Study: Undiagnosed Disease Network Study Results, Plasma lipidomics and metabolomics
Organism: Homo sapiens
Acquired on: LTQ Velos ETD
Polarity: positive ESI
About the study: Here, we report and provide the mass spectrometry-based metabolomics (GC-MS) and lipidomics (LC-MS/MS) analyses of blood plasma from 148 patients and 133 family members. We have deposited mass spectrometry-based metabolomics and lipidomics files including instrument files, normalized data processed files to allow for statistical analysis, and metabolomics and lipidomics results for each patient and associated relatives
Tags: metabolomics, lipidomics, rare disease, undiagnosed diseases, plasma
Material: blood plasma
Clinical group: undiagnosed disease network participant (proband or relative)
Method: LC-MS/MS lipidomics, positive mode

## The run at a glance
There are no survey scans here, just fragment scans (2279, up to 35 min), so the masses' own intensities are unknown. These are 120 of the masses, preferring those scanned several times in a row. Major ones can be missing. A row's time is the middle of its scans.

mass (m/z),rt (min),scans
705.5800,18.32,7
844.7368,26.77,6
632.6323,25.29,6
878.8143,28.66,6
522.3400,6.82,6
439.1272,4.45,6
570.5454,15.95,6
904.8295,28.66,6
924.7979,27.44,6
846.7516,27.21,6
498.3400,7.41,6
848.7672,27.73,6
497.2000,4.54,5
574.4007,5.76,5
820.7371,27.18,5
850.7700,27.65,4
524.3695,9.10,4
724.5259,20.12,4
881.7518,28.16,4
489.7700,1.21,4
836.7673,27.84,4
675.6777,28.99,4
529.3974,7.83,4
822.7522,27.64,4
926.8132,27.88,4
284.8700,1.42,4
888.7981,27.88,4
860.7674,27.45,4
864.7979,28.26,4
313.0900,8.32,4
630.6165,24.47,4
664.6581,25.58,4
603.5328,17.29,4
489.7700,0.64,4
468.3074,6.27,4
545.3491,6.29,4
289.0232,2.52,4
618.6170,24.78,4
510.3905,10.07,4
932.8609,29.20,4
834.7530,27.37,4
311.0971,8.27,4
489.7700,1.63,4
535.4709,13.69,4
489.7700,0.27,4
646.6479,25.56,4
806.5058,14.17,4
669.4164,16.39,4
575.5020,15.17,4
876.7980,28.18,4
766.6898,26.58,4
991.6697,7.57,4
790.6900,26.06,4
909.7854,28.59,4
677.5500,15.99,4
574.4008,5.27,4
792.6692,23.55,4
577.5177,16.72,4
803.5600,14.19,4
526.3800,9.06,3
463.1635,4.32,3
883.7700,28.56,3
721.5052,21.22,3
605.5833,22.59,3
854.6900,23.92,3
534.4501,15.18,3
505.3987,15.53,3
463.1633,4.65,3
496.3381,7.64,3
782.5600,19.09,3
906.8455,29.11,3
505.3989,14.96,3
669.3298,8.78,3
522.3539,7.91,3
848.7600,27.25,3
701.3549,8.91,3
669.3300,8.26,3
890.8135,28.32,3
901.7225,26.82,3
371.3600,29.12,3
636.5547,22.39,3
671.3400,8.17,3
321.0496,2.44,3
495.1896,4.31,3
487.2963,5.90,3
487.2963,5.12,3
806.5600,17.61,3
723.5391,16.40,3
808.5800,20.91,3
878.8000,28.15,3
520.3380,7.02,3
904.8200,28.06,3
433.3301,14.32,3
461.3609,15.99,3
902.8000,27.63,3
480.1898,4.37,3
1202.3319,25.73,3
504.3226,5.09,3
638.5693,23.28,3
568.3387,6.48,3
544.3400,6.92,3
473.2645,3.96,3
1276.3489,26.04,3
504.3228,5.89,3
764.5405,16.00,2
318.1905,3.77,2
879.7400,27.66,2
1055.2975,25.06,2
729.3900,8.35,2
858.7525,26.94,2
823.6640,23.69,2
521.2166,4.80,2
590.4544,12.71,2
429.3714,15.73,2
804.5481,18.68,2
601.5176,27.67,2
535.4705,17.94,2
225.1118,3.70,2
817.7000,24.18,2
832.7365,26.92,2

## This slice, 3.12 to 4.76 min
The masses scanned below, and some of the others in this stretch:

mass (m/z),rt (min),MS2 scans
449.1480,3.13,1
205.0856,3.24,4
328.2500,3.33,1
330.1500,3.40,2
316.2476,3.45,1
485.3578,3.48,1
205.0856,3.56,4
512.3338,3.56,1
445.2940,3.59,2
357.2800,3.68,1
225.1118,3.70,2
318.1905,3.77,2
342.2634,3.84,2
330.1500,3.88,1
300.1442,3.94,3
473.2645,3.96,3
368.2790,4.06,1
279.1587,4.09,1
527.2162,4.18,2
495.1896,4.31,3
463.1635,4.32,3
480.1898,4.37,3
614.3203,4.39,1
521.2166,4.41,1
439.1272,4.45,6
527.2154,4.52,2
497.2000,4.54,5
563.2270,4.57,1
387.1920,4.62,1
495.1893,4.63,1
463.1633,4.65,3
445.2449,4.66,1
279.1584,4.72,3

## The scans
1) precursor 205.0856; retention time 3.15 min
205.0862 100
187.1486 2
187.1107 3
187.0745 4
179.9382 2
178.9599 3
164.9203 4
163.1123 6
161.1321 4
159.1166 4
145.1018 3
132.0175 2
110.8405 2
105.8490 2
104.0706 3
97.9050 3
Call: Tentative composition C12H13O3+. This scan alone may not settle the call.

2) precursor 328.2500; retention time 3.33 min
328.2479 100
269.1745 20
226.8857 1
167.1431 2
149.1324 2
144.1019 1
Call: Tentative composition C18H34NO4+.

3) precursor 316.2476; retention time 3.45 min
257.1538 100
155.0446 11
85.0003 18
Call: Composition C17H34NO4+; not identified further. This scan alone may not settle the call. Much of the strong signal is not assigned to this ion.

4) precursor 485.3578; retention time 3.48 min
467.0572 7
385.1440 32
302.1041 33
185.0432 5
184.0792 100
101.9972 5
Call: Tentative composition C26H49N2O6+. This scan alone may not settle the call. Much of the strong signal is not assigned to this ion.

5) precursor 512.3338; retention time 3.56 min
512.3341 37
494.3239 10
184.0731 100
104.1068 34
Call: A weak lead: LPC 16:0;O, C24H50NO8P, [M+H]+.

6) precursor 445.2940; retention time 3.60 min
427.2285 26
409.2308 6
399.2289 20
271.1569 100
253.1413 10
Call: Composition C27H41O5+; not identified further. This scan alone may not settle the call. Much of the strong signal is not assigned to this ion.

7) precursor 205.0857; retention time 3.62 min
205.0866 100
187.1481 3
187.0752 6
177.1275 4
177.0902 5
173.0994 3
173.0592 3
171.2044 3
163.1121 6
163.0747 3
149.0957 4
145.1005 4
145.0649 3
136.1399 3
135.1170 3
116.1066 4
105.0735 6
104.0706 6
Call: Tentative composition C12H13O3+. This scan alone may not settle the call.

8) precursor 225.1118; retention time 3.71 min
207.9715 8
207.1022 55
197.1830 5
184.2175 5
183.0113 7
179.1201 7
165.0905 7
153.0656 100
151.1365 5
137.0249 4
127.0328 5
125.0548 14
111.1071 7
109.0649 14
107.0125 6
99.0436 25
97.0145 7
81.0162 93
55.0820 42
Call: Tentative composition C12H17O4+. Much of the strong signal is not assigned to this ion.

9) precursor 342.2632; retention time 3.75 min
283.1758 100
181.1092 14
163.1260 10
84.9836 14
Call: Tentative composition C19H36NO4+. This scan alone may not settle the call.

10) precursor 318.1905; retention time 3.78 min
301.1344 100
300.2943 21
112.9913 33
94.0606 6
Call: Tentative composition C15H28NO6+. This scan alone may not settle the call. Much of the strong signal is not assigned to this ion.

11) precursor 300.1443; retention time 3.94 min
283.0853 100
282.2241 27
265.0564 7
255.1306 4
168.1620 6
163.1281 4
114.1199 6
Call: Tentative composition C14H22NO6+. This scan alone may not settle the call. Much of the strong signal is not assigned to this ion.

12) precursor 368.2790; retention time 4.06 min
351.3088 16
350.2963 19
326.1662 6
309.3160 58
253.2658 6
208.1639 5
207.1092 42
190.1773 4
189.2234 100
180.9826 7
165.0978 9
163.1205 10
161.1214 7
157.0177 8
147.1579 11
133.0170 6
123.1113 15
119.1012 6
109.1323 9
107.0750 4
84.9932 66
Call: Tentative composition C21H38NO4+. This scan alone may not settle the call. Much of the strong signal is not assigned to this ion.

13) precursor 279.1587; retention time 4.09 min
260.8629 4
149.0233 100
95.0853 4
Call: [M+H]+ of C16H22O4; a weak lead is Dibutyl phthalate, CCCCOC(=O)c1ccccc1C(=O)OCCCC or something close to it. Likely class: Benzene and substituted derivatives.

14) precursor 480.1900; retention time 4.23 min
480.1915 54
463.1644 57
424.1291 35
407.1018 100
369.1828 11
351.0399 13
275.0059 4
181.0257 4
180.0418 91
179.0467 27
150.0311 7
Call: Mass differences fit NH3 to 463.1644, C4H8 to 424.1291.

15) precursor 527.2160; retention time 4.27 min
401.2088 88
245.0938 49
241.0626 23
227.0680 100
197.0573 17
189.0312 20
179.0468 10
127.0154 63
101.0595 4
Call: Ion C22H41O10P2+, likely [M+H]+ of C22H40O10P2; structure open.
Candidates for C22H40O10P2 [M+H]+, with the chance of each:
  COP(=O)(OC)OCC(CO)(CO)COP(=O)(OC)Oc1ccc(C(C)(C)C)cc1C(C)(C)C (in silico) 14%
  something else 86%

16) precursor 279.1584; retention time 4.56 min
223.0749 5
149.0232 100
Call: [M+H]+ of C16H22O4; a weak lead is Dibutyl phthalate, CCCCOC(=O)c1ccccc1C(=O)OCCCC or something close to it. Likely class: Benzene and substituted derivatives.

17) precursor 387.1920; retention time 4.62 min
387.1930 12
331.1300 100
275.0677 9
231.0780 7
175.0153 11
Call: Candidate ion formulas, none certain: C19H32O6P+ 0.60; C24H28NaO3+ 0.10. Mass differences fit C4H8 to 331.1300.

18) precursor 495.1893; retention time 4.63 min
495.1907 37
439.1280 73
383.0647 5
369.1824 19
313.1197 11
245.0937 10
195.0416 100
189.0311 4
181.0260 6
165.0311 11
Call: Candidate ion formulas, none certain: C21H37O9P2+ 0.87. The first would be C21H36O9P2 as [M+H]+. Mass differences fit C4H8 to 439.1280.

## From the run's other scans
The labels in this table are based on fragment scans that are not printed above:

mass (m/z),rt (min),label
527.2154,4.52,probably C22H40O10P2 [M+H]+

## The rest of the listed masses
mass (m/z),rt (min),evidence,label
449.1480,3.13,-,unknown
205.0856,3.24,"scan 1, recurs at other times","tentatively C12H13O3+ (perhaps background, or a peak's tail)"
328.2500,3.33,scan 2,tentatively C18H34NO4+
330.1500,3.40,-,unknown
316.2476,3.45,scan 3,probably C17H34NO4+ (the spectrum may be mixed)
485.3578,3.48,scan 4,tentatively C26H49N2O6+ (the spectrum may be mixed)
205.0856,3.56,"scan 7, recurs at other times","tentatively C12H13O3+ (perhaps background, or a peak's tail)"
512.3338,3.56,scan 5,"tentatively LPC 16:0;O, C24H50NO8P [M+H]+"
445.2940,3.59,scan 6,probably C27H41O5+ (the spectrum may be mixed)
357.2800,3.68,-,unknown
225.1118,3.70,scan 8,tentatively C12H17O4+ (the spectrum may be mixed)
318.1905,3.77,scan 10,tentatively C15H28NO6+ (the spectrum may be mixed)
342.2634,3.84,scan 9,tentatively C19H36NO4+
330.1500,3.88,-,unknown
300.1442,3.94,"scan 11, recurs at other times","tentatively C14H22NO6+ (the spectrum may be mixed) (perhaps background, or a peak's tail)"
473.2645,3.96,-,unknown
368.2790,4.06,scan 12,tentatively C21H38NO4+ (the spectrum may be mixed)
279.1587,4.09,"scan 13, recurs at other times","tentatively Dibutyl phthalate or an isomer, C16H22O4 [M+H]+, usually a lab contaminant (perhaps background, or a peak's tail)"
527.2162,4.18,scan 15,probably C22H40O10P2 [M+H]+
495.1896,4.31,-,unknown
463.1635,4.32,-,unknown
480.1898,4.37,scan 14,unknown
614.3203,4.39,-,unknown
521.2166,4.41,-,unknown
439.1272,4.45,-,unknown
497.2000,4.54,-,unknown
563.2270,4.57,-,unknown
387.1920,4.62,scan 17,unknown
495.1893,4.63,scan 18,unknown
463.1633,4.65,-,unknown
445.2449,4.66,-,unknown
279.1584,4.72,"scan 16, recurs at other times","tentatively Dibutyl phthalate or an isomer, C16H22O4 [M+H]+, usually a lab contaminant (perhaps background, or a peak's tail)"